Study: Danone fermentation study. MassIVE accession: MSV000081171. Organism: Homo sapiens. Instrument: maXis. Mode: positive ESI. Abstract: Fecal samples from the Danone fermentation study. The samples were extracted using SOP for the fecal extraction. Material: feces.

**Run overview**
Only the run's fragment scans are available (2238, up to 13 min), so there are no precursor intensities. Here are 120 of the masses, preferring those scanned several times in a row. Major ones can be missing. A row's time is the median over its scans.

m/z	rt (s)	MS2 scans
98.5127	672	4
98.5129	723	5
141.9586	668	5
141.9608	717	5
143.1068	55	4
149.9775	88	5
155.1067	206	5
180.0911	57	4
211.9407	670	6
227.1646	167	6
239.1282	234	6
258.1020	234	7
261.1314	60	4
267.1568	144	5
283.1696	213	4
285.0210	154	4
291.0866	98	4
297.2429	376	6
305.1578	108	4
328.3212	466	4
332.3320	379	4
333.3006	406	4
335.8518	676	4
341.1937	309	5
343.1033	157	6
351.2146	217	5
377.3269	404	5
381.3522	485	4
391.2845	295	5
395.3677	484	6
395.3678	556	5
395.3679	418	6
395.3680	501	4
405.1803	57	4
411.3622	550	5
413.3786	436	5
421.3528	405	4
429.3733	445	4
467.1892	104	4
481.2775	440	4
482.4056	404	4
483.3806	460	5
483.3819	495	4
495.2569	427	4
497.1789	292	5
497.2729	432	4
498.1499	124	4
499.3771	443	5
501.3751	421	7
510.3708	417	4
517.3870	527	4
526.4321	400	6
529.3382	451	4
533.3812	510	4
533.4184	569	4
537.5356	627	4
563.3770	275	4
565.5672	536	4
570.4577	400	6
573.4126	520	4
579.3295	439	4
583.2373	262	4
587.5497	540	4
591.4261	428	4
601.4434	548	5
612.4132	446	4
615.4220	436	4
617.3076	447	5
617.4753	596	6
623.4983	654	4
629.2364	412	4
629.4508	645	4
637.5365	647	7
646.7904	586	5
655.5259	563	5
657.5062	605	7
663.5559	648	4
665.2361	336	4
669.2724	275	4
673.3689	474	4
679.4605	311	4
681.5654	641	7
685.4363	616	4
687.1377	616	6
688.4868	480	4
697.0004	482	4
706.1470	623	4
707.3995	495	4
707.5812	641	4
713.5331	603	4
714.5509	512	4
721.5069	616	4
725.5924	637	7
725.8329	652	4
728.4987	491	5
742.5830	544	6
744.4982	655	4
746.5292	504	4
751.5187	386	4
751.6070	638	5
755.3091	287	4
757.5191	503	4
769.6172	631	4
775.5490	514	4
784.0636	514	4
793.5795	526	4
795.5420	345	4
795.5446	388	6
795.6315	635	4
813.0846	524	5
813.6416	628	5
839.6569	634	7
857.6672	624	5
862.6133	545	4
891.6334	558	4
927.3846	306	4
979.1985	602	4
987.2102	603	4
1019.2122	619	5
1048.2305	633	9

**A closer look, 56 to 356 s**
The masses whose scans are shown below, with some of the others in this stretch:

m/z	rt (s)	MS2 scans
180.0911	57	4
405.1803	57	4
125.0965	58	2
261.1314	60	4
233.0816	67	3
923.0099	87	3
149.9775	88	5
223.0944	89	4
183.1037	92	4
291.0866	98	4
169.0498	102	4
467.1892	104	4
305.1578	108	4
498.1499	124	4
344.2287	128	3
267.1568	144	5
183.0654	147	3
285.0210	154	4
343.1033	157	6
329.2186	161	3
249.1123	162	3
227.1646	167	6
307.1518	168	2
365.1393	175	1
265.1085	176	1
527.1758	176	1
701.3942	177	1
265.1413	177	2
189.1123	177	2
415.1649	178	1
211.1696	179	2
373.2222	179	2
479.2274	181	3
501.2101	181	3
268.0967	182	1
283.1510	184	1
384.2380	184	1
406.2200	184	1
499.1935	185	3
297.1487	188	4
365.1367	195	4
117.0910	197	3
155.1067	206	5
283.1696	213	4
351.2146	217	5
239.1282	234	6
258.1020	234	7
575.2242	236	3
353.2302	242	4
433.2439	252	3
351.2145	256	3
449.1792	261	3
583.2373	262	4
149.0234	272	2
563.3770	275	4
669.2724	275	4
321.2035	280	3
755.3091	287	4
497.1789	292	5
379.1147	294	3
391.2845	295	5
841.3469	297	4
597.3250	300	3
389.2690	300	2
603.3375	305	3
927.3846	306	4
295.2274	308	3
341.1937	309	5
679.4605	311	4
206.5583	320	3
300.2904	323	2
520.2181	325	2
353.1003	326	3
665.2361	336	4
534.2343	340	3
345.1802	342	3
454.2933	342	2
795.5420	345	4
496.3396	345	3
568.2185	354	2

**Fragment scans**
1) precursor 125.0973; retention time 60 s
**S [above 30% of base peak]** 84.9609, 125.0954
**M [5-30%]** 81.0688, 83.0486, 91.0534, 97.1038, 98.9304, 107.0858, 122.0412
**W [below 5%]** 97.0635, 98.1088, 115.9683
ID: Neutral losses: H2O to 107.0858. By mass alone: 107.0858 C8H11+. No formula scored well. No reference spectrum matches.

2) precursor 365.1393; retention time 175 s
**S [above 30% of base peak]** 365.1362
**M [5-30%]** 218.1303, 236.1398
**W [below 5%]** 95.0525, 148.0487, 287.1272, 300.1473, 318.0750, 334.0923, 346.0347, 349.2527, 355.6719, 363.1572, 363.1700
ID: Best ion formula, uncertain: C22H21O5+. May be an in-source fragment.

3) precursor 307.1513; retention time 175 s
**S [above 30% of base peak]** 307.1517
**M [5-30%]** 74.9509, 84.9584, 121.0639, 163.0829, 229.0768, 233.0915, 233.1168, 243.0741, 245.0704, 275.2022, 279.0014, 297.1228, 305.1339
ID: Best ion formula, uncertain: C15H24NaO5+. A better scan would help confirm this.

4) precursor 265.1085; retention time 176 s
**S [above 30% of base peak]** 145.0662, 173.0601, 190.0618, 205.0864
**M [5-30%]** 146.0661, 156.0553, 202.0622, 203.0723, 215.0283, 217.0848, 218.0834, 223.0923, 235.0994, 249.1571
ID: Ion formula C14H17O5+; adduct and structure open. A better scan would help confirm this. Estimated probability 0.92.
Peak formulas, by exact mass: m/z 173.0601 C11H9O2+ | m/z 190.0618 C11H10O3+• | m/z 202.0622 C12H10O3+• | m/z 205.0864 C12H13O3+ | m/z 217.0848 C13H13O3+

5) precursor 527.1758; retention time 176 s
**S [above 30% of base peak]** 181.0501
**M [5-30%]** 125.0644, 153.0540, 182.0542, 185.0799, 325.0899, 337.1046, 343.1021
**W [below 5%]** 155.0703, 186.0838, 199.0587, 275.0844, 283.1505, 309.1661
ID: [M+H]+ of C24H30O13; a weak lead is COc1cc(C(=O)OCC2OC(Oc3cc(OC)c(OC)c(OC)c3)C(O)C(O)C2O)cc(OC)c1O or something close to it. Estimated probability 0.52. Class: Tannins.
Ranked candidates for C24H30O13 [M+H]+: COc1cc(C(=O)OCC2OC(Oc3cc(OC)c(OC)c(OC)c3)C(O)C(O)C2O)cc(OC)c1O 0.12 | COc1cc(OC)c(OC2OC(COC(=O)c3cc(OC)c(O)c(OC)c3)C(O)C(O)C2O)c(OC)c1 (in silico) 0.04 | something else 0.84
Peak formulas, by exact mass: m/z 153.0540 C8H9O3+ | m/z 181.0501 C9H9O4+ | m/z 185.0799 C9H13O4+ | m/z 199.0587 C9H11O5+ | m/z 325.0899 C15H17O8+ | m/z 343.1021 C15H19O9+

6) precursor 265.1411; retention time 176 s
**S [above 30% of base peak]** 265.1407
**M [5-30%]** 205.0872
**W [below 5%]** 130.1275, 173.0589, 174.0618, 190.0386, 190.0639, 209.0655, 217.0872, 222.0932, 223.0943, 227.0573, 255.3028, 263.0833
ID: Best ion formula, uncertain: C13H22NaO4+. A better scan would help confirm this.

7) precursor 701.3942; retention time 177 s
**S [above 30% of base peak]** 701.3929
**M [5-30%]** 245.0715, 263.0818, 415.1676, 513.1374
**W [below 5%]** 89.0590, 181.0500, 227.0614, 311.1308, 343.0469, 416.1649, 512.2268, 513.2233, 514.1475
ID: Best ion formula, uncertain: C30H62NaO16+. This ion alone may not settle the call.

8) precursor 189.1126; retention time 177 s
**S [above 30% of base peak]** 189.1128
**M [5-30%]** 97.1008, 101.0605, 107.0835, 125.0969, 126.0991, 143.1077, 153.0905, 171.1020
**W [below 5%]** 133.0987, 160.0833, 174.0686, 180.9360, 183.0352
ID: Likely formula C9H16O4 ([M+H]+, ion C9H17O4+).

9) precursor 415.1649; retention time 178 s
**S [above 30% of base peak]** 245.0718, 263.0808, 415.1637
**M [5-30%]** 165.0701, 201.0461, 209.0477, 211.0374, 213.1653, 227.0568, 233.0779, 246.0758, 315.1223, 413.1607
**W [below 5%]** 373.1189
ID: Best ion formula, uncertain: C25H23N2O4+. Estimated probability 0.62.
Ranked candidates for C25H22N2O4 [M+H]+: Cc1ccccc1OCCOC(=O)c1ccccc1Cc1nc2ccccc2c(=O)[nH]1 0.14 | something else 0.86
Peak formulas, by exact mass: m/z 165.0701 C13H9+ | m/z 227.0568 C13H9NO3+• | m/z 245.0718 C16H9N2O+ | m/z 263.0808 C16H11N2O2+ | m/z 373.1189 C22H17N2O4+ | m/z 415.1637 precursor

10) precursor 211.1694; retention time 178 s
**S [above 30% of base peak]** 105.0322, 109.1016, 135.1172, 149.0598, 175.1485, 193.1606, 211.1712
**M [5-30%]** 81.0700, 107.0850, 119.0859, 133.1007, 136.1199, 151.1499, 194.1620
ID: Neutral losses: 2 H2O to 175.1485. By mass alone: 135.1172 C10H15+, 109.1016 C8H13+, 107.0850 C8H11+, 81.0700 C6H9+. No formula scored well. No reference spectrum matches.

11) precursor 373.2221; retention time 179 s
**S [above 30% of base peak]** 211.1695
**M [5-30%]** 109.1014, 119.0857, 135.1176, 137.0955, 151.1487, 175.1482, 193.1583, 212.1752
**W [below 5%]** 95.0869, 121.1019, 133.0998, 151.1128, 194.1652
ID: [M+H]+ of C19H32O7; a weak lead is CC1=C(CCC(C)OC2OC(CO)C(O)C(O)C2O)C(C)(C)CC(=O)C1 or something close to it. Estimated probability 0.56. Class: Fatty Acyls.
Peak formulas, by exact mass: m/z 109.1014 C8H13+ | m/z 119.0857 C9H11+ | m/z 121.1019 C9H13+ | m/z 137.0955 C9H13O+ | m/z 151.1487 C11H19+ | m/z 175.1482 C13H19+ | m/z 193.1583 C13H21O+ | m/z 211.1695 C13H23O2+

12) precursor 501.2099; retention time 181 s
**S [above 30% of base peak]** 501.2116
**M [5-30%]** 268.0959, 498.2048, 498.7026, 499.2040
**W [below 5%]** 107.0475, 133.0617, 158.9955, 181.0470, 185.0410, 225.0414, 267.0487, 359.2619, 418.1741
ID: Best ion formula, uncertain: C25H34NaO9+. A better scan would help confirm this.

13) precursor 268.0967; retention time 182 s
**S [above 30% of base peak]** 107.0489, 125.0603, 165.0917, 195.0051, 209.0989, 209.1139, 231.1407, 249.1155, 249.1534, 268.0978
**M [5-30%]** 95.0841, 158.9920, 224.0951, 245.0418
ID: Best ion formula, uncertain: C16H14NO3+.

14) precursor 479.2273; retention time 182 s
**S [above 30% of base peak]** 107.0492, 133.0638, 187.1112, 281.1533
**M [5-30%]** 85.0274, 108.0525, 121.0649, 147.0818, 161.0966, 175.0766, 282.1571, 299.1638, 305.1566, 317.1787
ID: [M+H]+ of C25H34O9; a weak lead is OCC1OC(OC(CCc2ccc(O)cc2)CC(O)CCc2ccc(O)cc2)C(O)C(O)C1O or something close to it. Estimated probability 0.51. Class: Diarylheptanoids.
Ranked candidates for C25H34O9 [M+H]+: OCC1OC(OC(CCc2ccc(O)cc2)CC(O)CCc2ccc(O)cc2)C(O)C(O)C1O 0.32 | OCC1OC(OC(CCc2ccc(O)cc2)C(O)CCCc2ccc(O)cc2)C(O)C(O)C1O 0.04 | something else 0.64
Peak formulas, by exact mass: m/z 85.0274 C4H5O2+ | m/z 107.0492 C7H7O+ | m/z 121.0649 C8H9O+ | m/z 133.0638 C9H9O+ | m/z 161.0966 C11H13O+ | m/z 187.1112 C13H15O+ | m/z 281.1533 C19H21O2+ | m/z 299.1638 C19H23O3+

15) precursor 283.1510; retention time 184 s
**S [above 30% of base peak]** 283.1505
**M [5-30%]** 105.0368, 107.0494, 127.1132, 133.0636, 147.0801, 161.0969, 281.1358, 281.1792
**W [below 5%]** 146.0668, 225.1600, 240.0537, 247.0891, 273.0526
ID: No formula scored well. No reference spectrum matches.

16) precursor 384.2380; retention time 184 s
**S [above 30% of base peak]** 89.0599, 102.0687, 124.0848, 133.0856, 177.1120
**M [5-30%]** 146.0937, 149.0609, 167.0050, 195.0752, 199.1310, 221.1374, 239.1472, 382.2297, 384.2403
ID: Best ion formula, uncertain: C20H34NO6+. Estimated probability 0.70.
Peak formulas, by exact mass: m/z 89.0599 C4H9O2+ | m/z 133.0856 C6H13O3+ | m/z 177.1120 C8H17O4+ | m/z 221.1374 C10H21O5+ | m/z 239.1472 C10H23O6+ | m/z 384.2403 precursor

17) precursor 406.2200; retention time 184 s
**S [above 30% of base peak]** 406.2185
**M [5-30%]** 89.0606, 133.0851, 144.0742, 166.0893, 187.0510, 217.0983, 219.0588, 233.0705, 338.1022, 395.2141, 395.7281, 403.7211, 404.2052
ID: Best ion formula, uncertain: C20H33NNaO6+. This ion alone may not settle the call.

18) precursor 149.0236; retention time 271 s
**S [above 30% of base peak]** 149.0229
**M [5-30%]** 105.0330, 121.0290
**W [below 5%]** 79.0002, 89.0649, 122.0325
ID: Ion formula C8H5O3+; adduct and structure open. Estimated probability 0.99.
Peak formulas, by exact mass: m/z 105.0330 C7H5O+ | m/z 121.0290 C7H5O2+ | m/z 149.0229 precursor

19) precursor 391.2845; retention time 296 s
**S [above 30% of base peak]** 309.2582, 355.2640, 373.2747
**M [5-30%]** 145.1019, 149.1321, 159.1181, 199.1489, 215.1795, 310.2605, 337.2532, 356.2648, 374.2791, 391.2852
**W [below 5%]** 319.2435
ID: C24H38O4, seen as [M+H]+. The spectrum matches 12-Ketolithocholic acid, CC(CCC(=O)O)C1CCC2C3CCC4CC(O)CCC4(C)C3CC(=O)C12C (MSI level 2). Isomers are not excluded. (Steroids and steroid derivatives).
Peak formulas, by exact mass: m/z 145.1019 C11H13+ | m/z 149.1321 C11H17+ | m/z 199.1489 C15H19+ | m/z 215.1795 C16H23+ | m/z 309.2582 C23H33+ | m/z 337.2532 C24H33O+ | m/z 355.2640 C24H35O2+ | m/z 373.2747 C24H37O3+ | m/z 391.2852 precursor

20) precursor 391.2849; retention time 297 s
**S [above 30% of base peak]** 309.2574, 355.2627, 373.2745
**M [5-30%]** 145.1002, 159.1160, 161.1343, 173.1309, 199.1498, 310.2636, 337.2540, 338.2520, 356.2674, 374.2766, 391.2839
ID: Level 2: 12-Ketolithocholic acid | C24H38O4 | [M+H]+ | CC(CCC(=O)O)C1CCC2C3CCC4CC(O)CCC4(C)C3CC(=O)C12C. Compound class: Lipids and lipid-like molecules > Steroids and steroid derivatives.
Peak formulas, by exact mass: m/z 145.1002 C11H13+ | m/z 309.2574 C23H33+ | m/z 337.2540 C24H33O+ | m/z 355.2627 C24H35O2+ | m/z 373.2745 C24H37O3+ | m/z 391.2839 precursor

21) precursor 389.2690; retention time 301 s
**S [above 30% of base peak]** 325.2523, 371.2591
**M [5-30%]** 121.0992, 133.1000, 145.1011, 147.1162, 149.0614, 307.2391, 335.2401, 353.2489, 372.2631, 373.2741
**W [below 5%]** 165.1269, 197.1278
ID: Ion formula C24H37O4+; adduct and structure open. Estimated probability 1.00. Class: Steroids and steroid derivatives.
Peak formulas, by exact mass: m/z 133.1000 C10H13+ | m/z 145.1011 C11H13+ | m/z 147.1162 C11H15+ | m/z 165.1269 C11H17O+ | m/z 325.2523 C23H33O+ | m/z 353.2489 C24H33O2+ | m/z 371.2591 C24H35O3+

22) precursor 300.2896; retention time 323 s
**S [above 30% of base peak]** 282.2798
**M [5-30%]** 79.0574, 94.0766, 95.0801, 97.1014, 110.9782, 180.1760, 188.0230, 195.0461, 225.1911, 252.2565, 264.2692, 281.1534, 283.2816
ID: Likely formula C18H37NO2 ([M+H]+, ion C18H38NO2+). Estimated probability 0.90.
Peak formulas, by exact mass: m/z 97.1014 C7H13+ | m/z 264.2692 C18H34N+ | m/z 282.2798 C18H36NO+

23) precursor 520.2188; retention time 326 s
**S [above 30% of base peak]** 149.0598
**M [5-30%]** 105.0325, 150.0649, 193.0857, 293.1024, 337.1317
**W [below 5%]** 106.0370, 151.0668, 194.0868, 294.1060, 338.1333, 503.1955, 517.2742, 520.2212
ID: Likely formula C26H30O10 ([M+NH4]+, ion C26H34NO10+). Estimated probability 0.93. Class: Benzene and substituted derivatives.
Ranked candidates for C26H30O10 [M+NH4]+: O=C(CCC(=O)OCCOCCOC(=O)c1ccccc1)OCCOCCOC(=O)c1ccccc1 (in silico) 0.23 | something else 0.77
Peak formulas, by exact mass: m/z 105.0325 C7H5O+ | m/z 149.0598 C9H9O2+ | m/z 193.0857 C11H13O3+ | m/z 293.1024 C15H17O6+ | m/z 337.1317 C20H19NO4+• | m/z 520.2212 precursor

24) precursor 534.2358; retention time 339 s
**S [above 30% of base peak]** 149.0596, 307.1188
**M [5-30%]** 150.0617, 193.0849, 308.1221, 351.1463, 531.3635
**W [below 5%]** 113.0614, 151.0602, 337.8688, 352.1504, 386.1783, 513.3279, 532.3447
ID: Likely formula C27H32O10 ([M+NH4]+, ion C27H36NO10+). Estimated probability 0.94. Class: Benzene and substituted derivatives.
Ranked candidates for C27H32O10 [M+NH4]+: O=C(CCCC(=O)OCCOCCOC(=O)c1ccccc1)OCCOCCOC(=O)c1ccccc1 (in silico) 0.20 | something else 0.80
Peak formulas, by exact mass: m/z 149.0596 C9H9O2+ | m/z 193.0849 C11H13O3+ | m/z 307.1188 C16H19O6+

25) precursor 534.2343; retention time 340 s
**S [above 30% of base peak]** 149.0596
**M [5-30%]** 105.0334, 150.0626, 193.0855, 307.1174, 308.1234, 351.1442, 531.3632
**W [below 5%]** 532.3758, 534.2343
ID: Likely formula C27H32O10 ([M+NH4]+, ion C27H36NO10+). Estimated probability 0.96. Class: Benzene and substituted derivatives.
Ranked candidates for C27H32O10 [M+NH4]+: O=C(CCCC(=O)OCCOCCOC(=O)c1ccccc1)OCCOCCOC(=O)c1ccccc1 (in silico) 0.20 | something else 0.80
Peak formulas, by exact mass: m/z 105.0334 C7H5O+ | m/z 149.0596 C9H9O2+ | m/z 193.0855 C11H13O3+ | m/z 307.1174 C16H19O6+ | m/z 351.1442 C18H23O7+ | m/z 534.2343 precursor

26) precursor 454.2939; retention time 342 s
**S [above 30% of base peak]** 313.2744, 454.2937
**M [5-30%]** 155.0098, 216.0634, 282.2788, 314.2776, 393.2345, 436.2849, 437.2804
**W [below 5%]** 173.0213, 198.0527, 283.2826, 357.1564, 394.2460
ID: Lipid: LPE 16:0 (C21H44NO7P, [M+H]+). The spectrum gives chain length, not branching or attachment site.
Peak formulas, by exact mass: m/z 155.0098 C3H8O5P+ | m/z 198.0527 C5H13NO5P+ | m/z 216.0634 C5H15NO6P+ | m/z 282.2788 C18H36NO+ | m/z 313.2744 C19H37O3+ | m/z 454.2937 precursor

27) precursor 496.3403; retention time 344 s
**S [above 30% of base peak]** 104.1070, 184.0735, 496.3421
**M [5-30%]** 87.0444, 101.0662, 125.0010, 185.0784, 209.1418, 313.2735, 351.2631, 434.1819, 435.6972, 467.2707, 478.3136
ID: LPC 16:0, C24H50NO7P, [M+H]+; lysophosphatidylcholine by its class-specific fragments.
Peak formulas, by exact mass: m/z 87.0444 C4H7O2+ | m/z 104.1070 C5H14NO+ | m/z 184.0735 C5H15NO4P+ | m/z 313.2735 C19H37O3+ | m/z 496.3421 precursor

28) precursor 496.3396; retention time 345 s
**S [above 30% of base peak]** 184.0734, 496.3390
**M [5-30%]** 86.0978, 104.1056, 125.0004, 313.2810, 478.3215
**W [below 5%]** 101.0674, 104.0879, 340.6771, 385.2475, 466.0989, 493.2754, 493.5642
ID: Lipid: LPC 16:0 (C24H50NO7P, [M+H]+). Branching and the place of the chain on the backbone are not determined.
Peak formulas, by exact mass: m/z 125.0004 C2H6O4P+ | m/z 184.0734 C5H15NO4P+ | m/z 385.2475 C21H38O4P+ | m/z 496.3390 precursor

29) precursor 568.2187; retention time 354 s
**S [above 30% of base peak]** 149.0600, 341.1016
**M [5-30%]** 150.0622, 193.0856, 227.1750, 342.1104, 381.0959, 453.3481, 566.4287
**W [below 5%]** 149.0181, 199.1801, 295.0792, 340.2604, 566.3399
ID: Likely formula C30H30O10 ([M+NH4]+, ion C30H34NO10+). Estimated probability 0.96. Class: Benzene and substituted derivatives.
Ranked candidates for C30H30O10 [M+NH4]+: O=C(OCCOCCOC(=O)c1ccccc1C(=O)OCCOCCOC(=O)c1ccccc1)c1ccccc1 (in silico) 0.15 | O=C(OCCOCCOC(=O)c1ccc(C(=O)OCCOCCOC(=O)c2ccccc2)cc1)c1ccccc1 (in silico) 0.06 | something else 0.79
Peak formulas, by exact mass: m/z 149.0600 C9H9O2+ | m/z 193.0856 C11H13O3+ | m/z 295.0792 C14H15O7+ | m/z 341.1016 C19H17O6+ | m/z 342.1104 C22H16NO3+ | m/z 381.0959 C21H17O7+

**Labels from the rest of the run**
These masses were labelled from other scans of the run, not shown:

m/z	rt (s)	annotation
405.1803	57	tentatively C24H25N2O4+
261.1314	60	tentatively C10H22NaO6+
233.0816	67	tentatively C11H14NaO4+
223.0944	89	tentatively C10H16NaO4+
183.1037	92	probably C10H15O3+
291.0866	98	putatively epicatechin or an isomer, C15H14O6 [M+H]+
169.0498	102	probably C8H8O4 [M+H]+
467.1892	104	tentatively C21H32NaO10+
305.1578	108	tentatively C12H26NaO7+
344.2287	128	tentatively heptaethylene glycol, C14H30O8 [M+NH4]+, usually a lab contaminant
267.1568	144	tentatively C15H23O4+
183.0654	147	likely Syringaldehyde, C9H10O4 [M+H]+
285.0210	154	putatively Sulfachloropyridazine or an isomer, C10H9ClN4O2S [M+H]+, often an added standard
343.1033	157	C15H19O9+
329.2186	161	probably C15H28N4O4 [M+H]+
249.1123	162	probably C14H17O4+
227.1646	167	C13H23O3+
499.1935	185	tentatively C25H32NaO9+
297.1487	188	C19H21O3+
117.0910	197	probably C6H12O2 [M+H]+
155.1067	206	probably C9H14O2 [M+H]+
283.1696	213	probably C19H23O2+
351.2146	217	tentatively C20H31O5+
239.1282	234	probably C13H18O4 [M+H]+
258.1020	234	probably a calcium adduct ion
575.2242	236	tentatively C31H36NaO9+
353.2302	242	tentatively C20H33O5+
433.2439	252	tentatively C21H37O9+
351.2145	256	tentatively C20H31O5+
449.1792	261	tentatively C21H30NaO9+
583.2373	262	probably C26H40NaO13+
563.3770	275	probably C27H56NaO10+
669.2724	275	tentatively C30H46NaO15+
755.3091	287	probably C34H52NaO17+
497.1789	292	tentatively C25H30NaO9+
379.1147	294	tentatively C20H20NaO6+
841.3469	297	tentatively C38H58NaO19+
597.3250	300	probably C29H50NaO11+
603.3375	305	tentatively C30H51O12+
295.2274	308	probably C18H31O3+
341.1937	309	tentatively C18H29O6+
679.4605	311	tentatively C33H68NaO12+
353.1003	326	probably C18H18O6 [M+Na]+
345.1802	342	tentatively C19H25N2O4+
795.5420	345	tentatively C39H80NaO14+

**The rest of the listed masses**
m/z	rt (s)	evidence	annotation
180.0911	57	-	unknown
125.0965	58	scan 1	unknown
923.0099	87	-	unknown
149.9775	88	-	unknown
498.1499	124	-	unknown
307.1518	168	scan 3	tentatively C15H24NaO5+
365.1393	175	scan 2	tentatively C22H21O5+
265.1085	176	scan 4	probably C14H17O5+
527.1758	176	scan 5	tentatively COc1cc(C(=O)OCC2OC(Oc3cc(OC)c(OC)c(OC)c3)C(O)C(O)C2O)cc(OC)c1O or an isomer, C24H30O13 [M+H]+
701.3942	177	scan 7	tentatively C30H62NaO16+
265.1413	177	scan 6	tentatively C13H22NaO4+
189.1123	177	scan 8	probably C9H16O4 [M+H]+
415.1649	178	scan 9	tentatively C25H23N2O4+
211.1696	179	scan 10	unknown
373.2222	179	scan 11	tentatively CC1=C(CCC(C)OC2OC(CO)C(O)C(O)C2O)C(C)(C)CC(=O)C1 or an isomer, C19H32O7 [M+H]+
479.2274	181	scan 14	tentatively OCC1OC(OC(CCc2ccc(O)cc2)CC(O)CCc2ccc(O)cc2)C(O)C(O)C1O or an isomer, C25H34O9 [M+H]+
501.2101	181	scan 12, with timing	probably [M+Na]+ of the molecule that gives 479.2274 (C25H34O9)
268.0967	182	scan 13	tentatively C16H14NO3+
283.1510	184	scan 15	unknown
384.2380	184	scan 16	tentatively C20H34NO6+
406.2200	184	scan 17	tentatively C20H33NNaO6+
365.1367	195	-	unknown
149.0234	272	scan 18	C8H5O3+
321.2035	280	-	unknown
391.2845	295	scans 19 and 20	putatively 12-Ketolithocholic acid, C24H38O4 [M+H]+
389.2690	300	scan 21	C24H37O4+
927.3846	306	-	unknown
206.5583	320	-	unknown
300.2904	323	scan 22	probably C18H37NO2 [M+H]+
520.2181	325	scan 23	probably C26H30O10 [M+NH4]+
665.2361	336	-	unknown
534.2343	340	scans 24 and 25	probably C27H32O10 [M+NH4]+
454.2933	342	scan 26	LPE 16:0, C21H44NO7P [M+H]+
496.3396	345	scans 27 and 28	LPC 16:0, C24H50NO7P [M+H]+
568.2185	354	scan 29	probably C30H30O10 [M+NH4]+

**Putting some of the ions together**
- At 181 s, 2 masses probably come from one molecule, tentatively OCC1OC(OC(CCc2ccc(O)cc2)CC(O)CCc2ccc(O)cc2)C(O)C(O)C1O or an isomer (C25H34O9): 479.2274 [M+H]+ and 501.2101 [M+Na]+.